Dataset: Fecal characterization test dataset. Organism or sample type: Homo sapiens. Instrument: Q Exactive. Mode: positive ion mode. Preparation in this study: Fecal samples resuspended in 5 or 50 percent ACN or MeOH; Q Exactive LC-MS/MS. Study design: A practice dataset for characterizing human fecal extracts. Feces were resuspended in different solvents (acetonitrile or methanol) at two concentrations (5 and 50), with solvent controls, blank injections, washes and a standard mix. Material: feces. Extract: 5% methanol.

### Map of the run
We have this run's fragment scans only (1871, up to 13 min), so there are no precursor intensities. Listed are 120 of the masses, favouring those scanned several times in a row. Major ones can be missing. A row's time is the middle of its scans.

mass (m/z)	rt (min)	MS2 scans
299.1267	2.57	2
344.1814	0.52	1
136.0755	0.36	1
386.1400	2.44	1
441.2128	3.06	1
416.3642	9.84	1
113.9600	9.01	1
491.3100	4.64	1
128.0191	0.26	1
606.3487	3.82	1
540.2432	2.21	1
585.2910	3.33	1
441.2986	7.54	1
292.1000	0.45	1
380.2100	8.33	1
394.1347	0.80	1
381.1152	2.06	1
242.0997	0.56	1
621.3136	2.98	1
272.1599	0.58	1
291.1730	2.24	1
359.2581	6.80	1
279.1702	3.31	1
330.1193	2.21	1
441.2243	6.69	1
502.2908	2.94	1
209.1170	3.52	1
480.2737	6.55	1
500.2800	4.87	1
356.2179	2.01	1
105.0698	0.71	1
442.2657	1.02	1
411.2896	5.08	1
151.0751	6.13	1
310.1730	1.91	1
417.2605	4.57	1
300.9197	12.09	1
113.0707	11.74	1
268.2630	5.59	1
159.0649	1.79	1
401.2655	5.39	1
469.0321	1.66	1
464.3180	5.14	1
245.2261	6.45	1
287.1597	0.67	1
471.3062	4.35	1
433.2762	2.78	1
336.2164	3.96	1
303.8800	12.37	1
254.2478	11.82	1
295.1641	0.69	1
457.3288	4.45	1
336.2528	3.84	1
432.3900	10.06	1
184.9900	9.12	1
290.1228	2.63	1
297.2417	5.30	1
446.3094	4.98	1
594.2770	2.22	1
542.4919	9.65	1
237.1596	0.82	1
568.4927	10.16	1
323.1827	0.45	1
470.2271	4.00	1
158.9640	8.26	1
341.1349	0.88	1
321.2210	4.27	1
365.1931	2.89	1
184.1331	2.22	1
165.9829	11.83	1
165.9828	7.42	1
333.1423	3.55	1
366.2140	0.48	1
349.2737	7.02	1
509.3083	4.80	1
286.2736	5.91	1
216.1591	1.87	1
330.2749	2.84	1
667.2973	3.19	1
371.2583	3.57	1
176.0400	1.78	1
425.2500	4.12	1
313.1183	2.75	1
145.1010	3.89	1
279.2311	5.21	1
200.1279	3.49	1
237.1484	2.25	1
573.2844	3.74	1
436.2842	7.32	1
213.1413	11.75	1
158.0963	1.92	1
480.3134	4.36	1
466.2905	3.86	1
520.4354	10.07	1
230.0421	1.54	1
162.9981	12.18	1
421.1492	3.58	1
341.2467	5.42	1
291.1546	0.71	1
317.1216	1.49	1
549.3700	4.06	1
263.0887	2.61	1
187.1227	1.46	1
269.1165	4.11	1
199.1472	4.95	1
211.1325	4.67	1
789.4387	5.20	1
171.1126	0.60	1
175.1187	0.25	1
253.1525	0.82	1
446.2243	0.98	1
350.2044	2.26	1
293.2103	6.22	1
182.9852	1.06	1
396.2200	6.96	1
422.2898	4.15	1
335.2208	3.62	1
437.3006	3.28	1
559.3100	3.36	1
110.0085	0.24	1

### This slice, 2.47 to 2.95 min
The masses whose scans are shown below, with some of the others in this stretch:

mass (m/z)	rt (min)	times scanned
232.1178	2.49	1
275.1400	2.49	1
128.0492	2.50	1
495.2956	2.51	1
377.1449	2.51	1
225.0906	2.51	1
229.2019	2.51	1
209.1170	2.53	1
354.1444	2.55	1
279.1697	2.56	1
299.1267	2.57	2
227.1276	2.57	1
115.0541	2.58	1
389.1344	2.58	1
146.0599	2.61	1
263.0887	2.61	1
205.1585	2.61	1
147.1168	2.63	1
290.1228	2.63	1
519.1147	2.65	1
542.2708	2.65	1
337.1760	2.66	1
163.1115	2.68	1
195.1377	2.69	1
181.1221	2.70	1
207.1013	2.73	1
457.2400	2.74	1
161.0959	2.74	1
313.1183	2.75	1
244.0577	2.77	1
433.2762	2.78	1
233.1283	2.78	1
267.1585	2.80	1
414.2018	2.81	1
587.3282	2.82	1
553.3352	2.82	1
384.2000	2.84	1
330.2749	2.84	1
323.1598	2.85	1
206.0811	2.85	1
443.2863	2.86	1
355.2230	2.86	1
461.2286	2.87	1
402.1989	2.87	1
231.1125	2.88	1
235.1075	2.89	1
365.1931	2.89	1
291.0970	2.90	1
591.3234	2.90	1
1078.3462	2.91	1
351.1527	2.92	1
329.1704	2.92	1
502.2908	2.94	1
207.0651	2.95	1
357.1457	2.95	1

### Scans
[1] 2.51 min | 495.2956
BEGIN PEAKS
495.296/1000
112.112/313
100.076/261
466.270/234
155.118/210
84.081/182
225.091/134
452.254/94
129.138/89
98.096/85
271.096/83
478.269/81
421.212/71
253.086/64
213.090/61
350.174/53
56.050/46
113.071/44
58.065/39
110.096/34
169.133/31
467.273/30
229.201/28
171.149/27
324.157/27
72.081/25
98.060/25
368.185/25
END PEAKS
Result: Ion C28H39N4O4+, likely [M+H]+ of C28H38N4O4; structure open. Likely class: Macrolactams.
Chance of each structure for C28H38N4O4 [M+H]+: O=C1CC2NCCCNCCCCN(CCCN1)C(=O)CCc1ccc(O)c(c1)Oc1ccc2cc1 (in silico): 0.18; something else: 0.82
Annotated peaks: 495.296 = precursor; 478.269 = C28H36N3O4+; 466.270 = C27H36N3O4+; 452.254 = C26H34N3O4+; 421.212 = C25H29N2O4+; 368.185 = C22H26NO4+; 350.174 = C22H24NO3+; 271.096 = C16H15O4+; 253.086 = C16H13O3+; 229.201 = C11H25N4O+; 225.091 = C15H13O2+; 213.090 = C14H13O2+; 171.149 = C9H19N2O+; 169.133 = C9H17N2O+; 155.118 = C8H15N2O+; 129.138 = C7H17N2+; 113.071 = C5H9N2O+; 112.112 = C7H14N+; 110.096 = C7H12N+; 100.076 = C5H10NO+; 98.096 = C6H12N+; 98.060 = C5H8NO+; 84.081 = C5H10N+; 72.081 = C4H10N+; 58.065 = C3H8N+; 56.050 = C3H6N+

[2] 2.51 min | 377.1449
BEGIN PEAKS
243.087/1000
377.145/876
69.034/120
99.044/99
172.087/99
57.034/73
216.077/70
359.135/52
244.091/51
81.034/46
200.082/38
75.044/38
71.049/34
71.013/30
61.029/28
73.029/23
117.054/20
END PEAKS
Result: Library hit: Riboflavin; C17H20N4O6; [M+H]+; Cc1cc2nc3c(=O)[nH]c(=O)nc-3n(CC(O)C(O)C(O)CO)c2cc1C. Class: Organoheterocyclic compounds / Pteridines and derivatives.
Annotated peaks: 377.145 = precursor; 359.135 = C17H19N4O5+; 243.087 = C12H11N4O2+ (piece *n1c2nc(=O)[nH]c(=O)c-2nc2cc(C)c(C)cc21); 216.077 = C11H10N3O2+; 200.082 = C11H10N3O+; 172.087 = C10H10N3+; 117.054 = C5H9O3+; 99.044 = C5H7O2+; 81.034 = C5H5O+; 75.044 = C3H7O2+; 73.029 = C3H5O2+; 71.049 = C4H7O+; 71.013 = C3H3O2+; 69.034 = C4H5O+; 61.029 = C2H5O2+; 57.034 = C3H5O+

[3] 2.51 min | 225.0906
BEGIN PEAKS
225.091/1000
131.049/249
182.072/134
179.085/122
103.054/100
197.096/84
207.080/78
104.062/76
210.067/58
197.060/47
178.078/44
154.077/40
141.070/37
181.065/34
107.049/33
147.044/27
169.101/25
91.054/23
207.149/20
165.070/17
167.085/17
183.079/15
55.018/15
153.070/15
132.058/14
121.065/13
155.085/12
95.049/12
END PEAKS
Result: Ion formula C15H13O2+; adduct and structure open.
Annotated peaks: 225.091 = precursor; 210.067 = C14H10O2+•; 207.080 = C15H11O+; 197.096 = C14H13O+; 197.060 = C13H9O2+; 182.072 = C13H10O+•; 181.065 = C13H9O+; 179.085 = C14H11+; 178.078 = C14H10+•; 169.101 = C13H13+; 167.085 = C13H11+; 165.070 = C13H9+; 155.085 = C12H11+; 154.077 = C12H10+•; 153.070 = C12H9+; 147.044 = C9H7O2+; 141.070 = C11H9+; 131.049 = C9H7O+; 121.065 = C8H9O+; 107.049 = C7H7O+; 104.062 = C8H8+•; 103.054 = C8H7+; 95.049 = C6H7O+; 91.054 = C7H7+; 55.018 = C3H3O+

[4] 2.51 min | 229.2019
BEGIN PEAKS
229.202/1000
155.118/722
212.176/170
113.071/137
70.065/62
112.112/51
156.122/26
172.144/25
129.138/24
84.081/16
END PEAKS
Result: Ion C11H25N4O+, likely [M+H]+ of C11H24N4O; structure open.
Chance of each structure for C11H24N4O [M+H]+: NCCCNCCCCN1CCCNC1=O (in silico): 0.15; N-(3-aminopropyl)-N'-(3-isocyanatopropyl)butane-1,4-diamine, NCCCNCCCCNCCCN=C=O: 0.03; something else: 0.82
Annotated peaks: 229.202 = precursor; 212.176 = C11H22N3O+; 155.118 = C8H15N2O+; 113.071 = C5H9N2O+; 112.112 = C7H14N+; 70.065 = C4H8N+

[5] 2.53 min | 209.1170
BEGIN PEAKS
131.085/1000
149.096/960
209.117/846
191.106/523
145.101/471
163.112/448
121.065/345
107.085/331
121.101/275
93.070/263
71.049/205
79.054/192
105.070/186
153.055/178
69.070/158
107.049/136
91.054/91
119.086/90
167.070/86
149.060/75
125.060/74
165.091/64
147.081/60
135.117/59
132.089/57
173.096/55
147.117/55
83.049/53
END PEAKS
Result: Ion formula C12H17O3+; adduct and structure open.
Annotated peaks: 209.117 = precursor; 191.106 = C12H15O2+; 173.096 = C12H13O+; 167.070 = C9H11O3+; 165.091 = C10H13O2+; 163.112 = C11H15O+; 153.055 = C8H9O3+; 149.096 = C10H13O+; 149.060 = C9H9O2+; 147.117 = C11H15+; 147.081 = C10H11O+; 145.101 = C11H13+; 135.117 = C10H15+; 131.085 = C10H11+; 125.060 = C7H9O2+; 121.101 = C9H13+; 121.065 = C8H9O+; 119.086 = C9H11+; 107.085 = C8H11+; 107.049 = C7H7O+; 105.070 = C8H9+; 93.070 = C7H9+; 91.054 = C7H7+; 83.049 = C5H7O+; 79.054 = C6H7+; 71.049 = C4H7O+; 69.070 = C5H9+

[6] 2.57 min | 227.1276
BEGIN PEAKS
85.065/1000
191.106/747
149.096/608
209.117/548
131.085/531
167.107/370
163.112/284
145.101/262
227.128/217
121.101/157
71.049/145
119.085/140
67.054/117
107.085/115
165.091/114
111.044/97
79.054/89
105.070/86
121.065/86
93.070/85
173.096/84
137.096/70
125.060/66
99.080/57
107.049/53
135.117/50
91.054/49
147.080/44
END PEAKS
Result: Tentative: 12-hydroxyjasmonic acid (C12H18O4, [M+H]+), O=C(O)CC1CCC(=O)C1CC=CCCO, or a close isomer.
Annotated peaks: 227.128 = precursor; 209.117 = C12H17O3+; 191.106 = C12H15O2+; 173.096 = C12H13O+; 167.107 = C10H15O2+; 165.091 = C10H13O2+; 163.112 = C11H15O+; 149.096 = C10H13O+; 147.080 = C10H11O+; 145.101 = C11H13+; 137.096 = C9H13O+; 131.085 = C10H11+; 125.060 = C7H9O2+; 119.085 = C9H11+; 111.044 = C6H7O2+; 105.070 = C8H9+; 93.070 = C7H9+; 85.065 = C5H9O+; 79.054 = C6H7+; 71.049 = C4H7O+; 67.054 = C5H7+

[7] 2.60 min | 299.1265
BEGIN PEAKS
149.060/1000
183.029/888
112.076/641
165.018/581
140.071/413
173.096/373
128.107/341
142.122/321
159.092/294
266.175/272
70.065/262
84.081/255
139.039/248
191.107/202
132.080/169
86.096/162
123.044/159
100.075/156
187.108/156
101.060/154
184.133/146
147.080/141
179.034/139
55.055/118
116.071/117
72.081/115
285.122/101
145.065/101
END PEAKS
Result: Low-mass fragments fit 159.092 C10H11N2+, 142.122 C8H16NO+, 140.071 C7H10NO2+, 139.039 C7H7O3+, 132.080 C9H10N+, 128.107 C7H14NO+, 123.044 C7H7O2+, 116.071 C5H10NO2+, 112.076 C6H10NO+, 101.060 C5H9O2+, 100.075 C5H10NO+, 86.096 C5H12N+, 84.081 C5H10N+, 72.081 C4H10N+, 70.065 C4H8N+, 55.055 C4H7+. Possible markers: 159.092 (tryptophan immonium), 86.096 (leucine or isoleucine immonium), 84.081 (lysine or pipecolate immonium).

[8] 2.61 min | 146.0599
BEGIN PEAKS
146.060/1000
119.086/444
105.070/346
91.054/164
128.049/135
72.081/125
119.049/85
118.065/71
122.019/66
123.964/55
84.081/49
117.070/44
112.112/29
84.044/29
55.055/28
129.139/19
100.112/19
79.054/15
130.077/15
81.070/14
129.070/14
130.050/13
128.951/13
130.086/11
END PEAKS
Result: Ion formula C9H8NO+; adduct and structure open.

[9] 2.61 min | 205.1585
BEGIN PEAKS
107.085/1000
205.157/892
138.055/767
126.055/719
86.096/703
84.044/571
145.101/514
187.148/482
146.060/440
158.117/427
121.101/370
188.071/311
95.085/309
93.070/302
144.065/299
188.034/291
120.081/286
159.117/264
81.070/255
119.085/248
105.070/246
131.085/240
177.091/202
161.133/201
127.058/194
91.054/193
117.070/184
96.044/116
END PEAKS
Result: Neutral losses: H2O to 187.148, C2H6O to 159.117. Low-mass fragments fit 161.133 C12H17+, 159.117 C12H15+, 145.101 C11H13+, 131.085 C10H11+, 121.101 C9H13+, 119.085 C9H11+, 117.070 C9H9+, 107.085 C8H11+, 105.070 C8H9+, 95.085 C7H11+, 93.070 C7H9+, 91.054 C7H7+, 81.070 C6H9+. Possible markers: 91.054 (benzyl or tropylium).

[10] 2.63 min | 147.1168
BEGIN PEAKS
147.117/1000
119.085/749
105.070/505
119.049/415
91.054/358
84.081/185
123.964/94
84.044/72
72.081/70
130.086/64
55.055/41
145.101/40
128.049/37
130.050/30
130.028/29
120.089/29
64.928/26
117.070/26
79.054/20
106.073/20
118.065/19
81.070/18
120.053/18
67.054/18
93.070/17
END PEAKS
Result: Neutral losses: C2H4 to 119.085, C3H6 to 105.070, C4H8 to 91.054. Low-mass fragments fit 145.101 C11H13+, 119.085 C9H11+, 105.070 C8H9+, 91.054 C7H7+, 55.055 C4H7+. Possible markers: 91.054 (benzyl or tropylium).

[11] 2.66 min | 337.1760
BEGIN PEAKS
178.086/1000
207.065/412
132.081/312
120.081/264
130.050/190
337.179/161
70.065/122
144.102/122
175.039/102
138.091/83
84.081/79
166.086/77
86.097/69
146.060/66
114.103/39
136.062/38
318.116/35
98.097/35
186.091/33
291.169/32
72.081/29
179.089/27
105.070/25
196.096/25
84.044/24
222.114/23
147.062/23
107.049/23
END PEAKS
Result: Ion C17H25N2O5+, likely [M+H]+ of C17H24N2O5; structure open. This scan alone may not settle the call.
Chance of each structure for C17H24N2O5 [M+H]+: CC(C)CC(NC(=O)C(Cc1ccccc1)NCC(=O)O)C(=O)O: 0.35; CC(C)CC(NC(=O)CNC(Cc1ccccc1)C(=O)O)C(=O)O (in silico): 0.03; something else: 0.62
Annotated peaks: 337.179 = precursor; 207.065 = C11H11O4+; 178.086 = C10H12NO2+; 175.039 = C10H7O3+; 166.086 = C9H12NO2+; 146.060 = C9H8NO+; 144.102 = C7H14NO2+; 138.091 = C8H12NO+; 132.081 = C9H10N+; 130.050 = C5H8NO3+; 120.081 = C8H10N+; 86.097 = C5H12N+; 84.081 = C5H10N+; 70.065 = C4H8N+

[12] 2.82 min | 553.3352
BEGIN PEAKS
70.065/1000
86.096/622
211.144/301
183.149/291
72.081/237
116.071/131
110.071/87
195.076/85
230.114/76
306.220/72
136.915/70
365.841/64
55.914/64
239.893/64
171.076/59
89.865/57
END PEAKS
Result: Low-mass fragments fit 171.076 C7H11N2O3+, 116.071 C5H10NO2+, 110.071 C5H8N3+, 86.096 C5H12N+, 72.081 C4H10N+, 70.065 C4H8N+. Possible markers: 86.096 (leucine or isoleucine immonium), 70.065 (proline immonium).

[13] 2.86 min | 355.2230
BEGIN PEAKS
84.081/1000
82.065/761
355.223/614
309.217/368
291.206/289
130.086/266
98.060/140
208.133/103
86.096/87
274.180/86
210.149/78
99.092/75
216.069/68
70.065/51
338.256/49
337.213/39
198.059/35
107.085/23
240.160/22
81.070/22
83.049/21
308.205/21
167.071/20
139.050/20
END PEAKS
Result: Tentative composition C18H31N2O5+. This scan alone may not settle the call.
Annotated peaks: 355.223 = precursor; 309.217 = C17H29N2O3+; 291.206 = C17H27N2O2+; 274.180 = C17H24NO2+; 210.149 = C12H20NO2+; 208.133 = C12H18NO2+; 130.086 = C6H12NO2+; 99.092 = C5H11N2+; 98.060 = C5H8NO+; 86.096 = C5H12N+; 84.081 = C5H10N+; 82.065 = C5H8N+; 70.065 = C4H8N+

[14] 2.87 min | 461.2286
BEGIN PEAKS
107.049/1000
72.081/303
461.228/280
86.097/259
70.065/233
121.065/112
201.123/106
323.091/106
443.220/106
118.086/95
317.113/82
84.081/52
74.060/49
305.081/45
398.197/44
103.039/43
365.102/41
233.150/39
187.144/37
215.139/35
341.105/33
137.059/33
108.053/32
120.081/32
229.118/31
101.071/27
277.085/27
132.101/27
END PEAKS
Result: Tentative formulas, best first: C24H33N2O7+, score 0.21. Low-mass fragments fit 121.065 C8H9O+, 118.086 C5H12NO2+, 107.049 C7H7O+, 86.097 C5H12N+, 84.081 C5H10N+, 72.081 C4H10N+, 70.065 C4H8N+. Possible markers: 86.097 (leucine or isoleucine immonium), 70.065 (proline immonium).

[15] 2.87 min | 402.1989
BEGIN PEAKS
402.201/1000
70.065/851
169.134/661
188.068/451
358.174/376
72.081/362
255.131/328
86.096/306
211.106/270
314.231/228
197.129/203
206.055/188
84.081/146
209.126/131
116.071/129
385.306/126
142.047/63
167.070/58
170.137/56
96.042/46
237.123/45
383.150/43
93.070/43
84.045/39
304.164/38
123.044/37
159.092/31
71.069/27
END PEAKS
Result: Ion C19H29N3NaO5+, likely [M+Na]+ of C19H29N3O5; structure open. This scan alone may not settle the call.
Chance of each structure for C19H29N3O5 [M+Na]+: Thr-Ile-Phe, CCC(C)C(NC(=O)C(N)C(C)O)C(=O)NC(Cc1ccccc1)C(=O)O: 0.10; something else: 0.90
Annotated peaks: 402.201 = precursor; 358.174 = C17H25N3NaO4+; 304.164 = C14H23N3NaO3+; 255.131 = C10H20N2NaO4+; 237.123 = C12H17N2O3+; 211.106 = C8H16N2NaO3+; 209.126 = C9H18N2NaO2+; 188.068 = C9H11NNaO2+; 169.134 = C9H17N2O+; 167.070 = C9H11O3+; 142.047 = C4H9NNaO3+; 123.044 = C7H7O2+; 116.071 = C5H10NO2+; 96.042 = C3H7NNaO+; 93.070 = C7H9+; 86.096 = C5H12N+; 84.081 = C5H10N+; 84.045 = C4H6NO+; 72.081 = C4H10N+; 70.065 = C4H8N+

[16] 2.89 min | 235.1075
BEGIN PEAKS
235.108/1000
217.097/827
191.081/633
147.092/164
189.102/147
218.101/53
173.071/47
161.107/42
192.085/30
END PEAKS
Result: Tentatively 4-(2-hydroxyethyl)-6,7-dimethyl-1H-quinoxaline-2,3-dione, Cc1cc2[nH]c(=O)c(=O)n(CCO)c2cc1C (C12H14N2O3, [M+H]+).
Chance of each structure for C12H14N2O3 [M+H]+: 4-(2-hydroxyethyl)-6,7-dimethyl-1H-quinoxaline-2,3-dione, Cc1cc2[nH]c(=O)c(=O)n(CCO)c2cc1C: 0.56; something else: 0.44
Annotated peaks: 235.108 = precursor; 217.097 = C12H13N2O2+; 191.081 = C10H11N2O2+; 189.102 = C11H13N2O+; 173.071 = C10H9N2O+; 161.107 = C10H13N2+; 147.092 = C9H11N2+

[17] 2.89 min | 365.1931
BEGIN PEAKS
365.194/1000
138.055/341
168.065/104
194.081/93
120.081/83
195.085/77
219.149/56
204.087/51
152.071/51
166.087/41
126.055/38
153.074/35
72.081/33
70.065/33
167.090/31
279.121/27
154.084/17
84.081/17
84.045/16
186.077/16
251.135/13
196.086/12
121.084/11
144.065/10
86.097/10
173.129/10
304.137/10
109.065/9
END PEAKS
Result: Low-mass fragments fit 166.087 C9H12NO2+, 152.071 C8H10NO2+, 138.055 C7H8NO2+, 126.055 C6H8NO2+, 120.081 C8H10N+, 72.081 C4H10N+, 70.065 C4H8N+. Possible markers: 120.081 (phenylalanine immonium).

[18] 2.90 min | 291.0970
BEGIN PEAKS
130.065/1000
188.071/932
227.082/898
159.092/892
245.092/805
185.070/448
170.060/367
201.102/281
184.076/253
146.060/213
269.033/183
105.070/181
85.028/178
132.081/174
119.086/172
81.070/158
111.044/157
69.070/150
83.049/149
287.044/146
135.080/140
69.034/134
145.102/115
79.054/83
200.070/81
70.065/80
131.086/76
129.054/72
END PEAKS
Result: Tentatively Malonyltryptophan, O=C(O)CC(=O)NC(Cc1c[nH]c2ccccc12)C(=O)O (C14H14N2O5, [M+H]+). Likely class: Carboxylic acids and derivatives.
Chance of each structure for C14H14N2O5 [M+H]+: Malonyltryptophan, O=C(O)CC(=O)NC(Cc1c[nH]c2ccccc12)C(=O)O: 0.64; something else: 0.36
Annotated peaks: 245.092 = C13H13N2O3+; 227.082 = C13H11N2O2+; 201.102 = C12H13N2O+; 200.070 = C12H10NO2+; 188.071 = C11H10NO2+; 185.070 = C11H9N2O+; 184.076 = C12H10NO+; 170.060 = C11H8NO+; 159.092 = C10H11N2+; 146.060 = C9H8NO+; 145.102 = C11H13+; 135.080 = C9H11O+; 132.081 = C9H10N+; 131.086 = C10H11+; 130.065 = C9H8N+; 129.054 = C6H9O3+; 119.086 = C9H11+; 111.044 = C6H7O2+; 105.070 = C8H9+; 85.028 = C4H5O2+; 83.049 = C5H7O+; 81.070 = C6H9+; 79.054 = C6H7+; 70.065 = C4H8N+; 69.070 = C5H9+; 69.034 = C4H5O+

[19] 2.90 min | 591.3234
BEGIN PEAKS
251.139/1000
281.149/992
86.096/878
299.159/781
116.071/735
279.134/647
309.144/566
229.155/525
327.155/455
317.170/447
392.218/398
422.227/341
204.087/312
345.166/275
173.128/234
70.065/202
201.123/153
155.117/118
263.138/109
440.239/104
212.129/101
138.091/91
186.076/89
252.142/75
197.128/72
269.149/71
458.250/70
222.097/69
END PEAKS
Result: Ion C26H47N4O11+, likely [M+H]+ of C26H46N4O11; structure open.
Annotated peaks: 458.250 = C21H36N3O8+; 440.239 = C21H34N3O7+; 392.218 = C22H32O6+•; 345.166 = C15H25N2O7+; 327.155 = C15H23N2O6+; 317.170 = C14H25N2O6+; 309.144 = C15H21N2O5+; 299.159 = C14H23N2O5+; 281.149 = C14H21N2O4+; 279.134 = C14H19N2O4+; 269.149 = C13H21N2O4+; 251.139 = C13H19N2O3+; 229.155 = C11H21N2O3+; 222.097 = C8H16NO6+; 212.129 = C11H18NO3+; 204.087 = C8H14NO5+; 201.123 = C9H17N2O3+; 197.128 = C10H17N2O2+; 186.076 = C8H12NO4+; 173.128 = C8H17N2O2+; 155.117 = C8H15N2O+; 138.091 = C8H12NO+; 116.071 = C5H10NO2+; 86.096 = C5H12N+; 70.065 = C4H8N+

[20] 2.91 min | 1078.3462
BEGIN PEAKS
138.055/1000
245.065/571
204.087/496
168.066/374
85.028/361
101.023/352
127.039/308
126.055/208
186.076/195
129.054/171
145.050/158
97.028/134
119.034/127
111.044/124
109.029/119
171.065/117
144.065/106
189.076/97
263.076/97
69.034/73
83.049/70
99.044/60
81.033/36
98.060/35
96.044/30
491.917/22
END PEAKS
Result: Low-mass fragments fit 168.066 C8H10NO3+, 145.050 C6H9O4+, 144.065 C6H10NO3+, 138.055 C7H8NO2+, 129.054 C6H9O3+, 127.039 C6H7O3+, 126.055 C6H8NO2+, 119.034 C4H7O4+, 111.044 C6H7O2+, 109.029 C6H5O2+, 101.023 C4H5O3+, 99.044 C5H7O2+, 97.028 C5H5O2+, 85.028 C4H5O2+, 83.049 C5H7O+, 69.034 C4H5O+.

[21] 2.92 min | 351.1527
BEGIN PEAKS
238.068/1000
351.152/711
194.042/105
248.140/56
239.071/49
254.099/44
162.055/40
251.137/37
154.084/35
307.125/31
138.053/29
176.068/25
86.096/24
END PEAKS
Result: Ion C15H24N2NaO6+, likely [M+Na]+ of C15H24N2O6; structure open. Another ion of the same compound would help confirm this.
Annotated peaks: 351.152 = precursor; 254.099 = C10H17NNaO5+; 238.068 = C9H13NNaO5+; 194.042 = C7H9NNaO4+

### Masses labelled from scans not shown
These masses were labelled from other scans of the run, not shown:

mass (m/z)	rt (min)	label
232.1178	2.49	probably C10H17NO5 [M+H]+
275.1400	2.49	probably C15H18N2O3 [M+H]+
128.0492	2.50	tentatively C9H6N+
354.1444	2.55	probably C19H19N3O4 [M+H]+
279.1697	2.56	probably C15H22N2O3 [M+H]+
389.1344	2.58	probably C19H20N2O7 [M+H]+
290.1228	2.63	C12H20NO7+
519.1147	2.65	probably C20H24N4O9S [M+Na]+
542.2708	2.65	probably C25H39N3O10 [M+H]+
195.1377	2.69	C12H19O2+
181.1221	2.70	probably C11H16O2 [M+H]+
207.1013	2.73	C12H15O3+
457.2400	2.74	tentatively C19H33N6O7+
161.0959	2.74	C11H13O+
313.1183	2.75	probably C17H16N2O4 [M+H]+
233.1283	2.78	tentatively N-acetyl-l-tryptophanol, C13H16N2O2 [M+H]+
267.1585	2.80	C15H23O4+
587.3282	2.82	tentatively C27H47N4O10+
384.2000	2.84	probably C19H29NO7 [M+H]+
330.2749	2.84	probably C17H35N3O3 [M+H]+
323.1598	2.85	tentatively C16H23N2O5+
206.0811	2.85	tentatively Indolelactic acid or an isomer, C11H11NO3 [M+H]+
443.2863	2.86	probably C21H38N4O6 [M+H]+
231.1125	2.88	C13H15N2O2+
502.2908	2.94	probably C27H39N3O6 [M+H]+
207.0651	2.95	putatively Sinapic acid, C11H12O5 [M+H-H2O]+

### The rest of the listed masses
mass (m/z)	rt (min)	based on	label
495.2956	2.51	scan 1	probably C28H38N4O4 [M+H]+
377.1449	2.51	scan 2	putatively Riboflavin, C17H20N4O6 [M+H]+
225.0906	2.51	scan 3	C15H13O2+
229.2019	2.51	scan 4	probably C11H24N4O [M+H]+
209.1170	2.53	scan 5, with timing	probably [M+H-H2O]+ of the molecule that gives 227.1276 (tentatively 12-hydroxyjasmonic acid or an isomer)
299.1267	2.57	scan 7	unassigned
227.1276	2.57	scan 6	tentatively 12-hydroxyjasmonic acid or an isomer, C12H18O4 [M+H]+
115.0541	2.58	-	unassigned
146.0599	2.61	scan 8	probably C9H8NO+
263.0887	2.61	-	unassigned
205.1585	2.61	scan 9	unassigned
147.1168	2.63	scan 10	unassigned
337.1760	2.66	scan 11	probably C17H24N2O5 [M+H]+
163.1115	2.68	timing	probably [M+H-H2O]+ of the molecule that gives 181.1221 (C11H16O2)
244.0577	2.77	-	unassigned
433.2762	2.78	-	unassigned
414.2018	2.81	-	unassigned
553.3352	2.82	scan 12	unassigned
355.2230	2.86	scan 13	tentatively C18H31N2O5+
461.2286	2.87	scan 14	unassigned
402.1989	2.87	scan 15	probably C19H29N3O5 [M+Na]+
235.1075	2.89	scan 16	tentatively 4-(2-hydroxyethyl)-6,7-dimethyl-1H-quinoxaline-2,3-dione, C12H14N2O3 [M+H]+
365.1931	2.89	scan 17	unassigned
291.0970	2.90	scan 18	tentatively Malonyltryptophan, C14H14N2O5 [M+H]+
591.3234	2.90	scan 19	probably C26H46N4O11 [M+H]+
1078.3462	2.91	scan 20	unassigned
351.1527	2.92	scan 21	probably C15H24N2O6 [M+Na]+
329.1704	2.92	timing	probably [M+H]+ of the molecule that gives 351.1527 (C15H24N2O6)
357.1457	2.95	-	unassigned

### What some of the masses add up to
- At 2.57 min, 2 masses probably come from one molecule, tentatively 12-hydroxyjasmonic acid or an isomer (C12H18O4): 227.1276 [M+H]+ and 209.1170 [M+H-H2O]+.
- At 2.70 min, 2 masses probably come from one molecule, C11H16O2: 181.1221 [M+H]+ and 163.1115 [M+H-H2O]+.
- At 2.92 min, 2 masses probably come from one molecule, C15H24N2O6: 351.1527 [M+Na]+ and 329.1704 [M+H]+.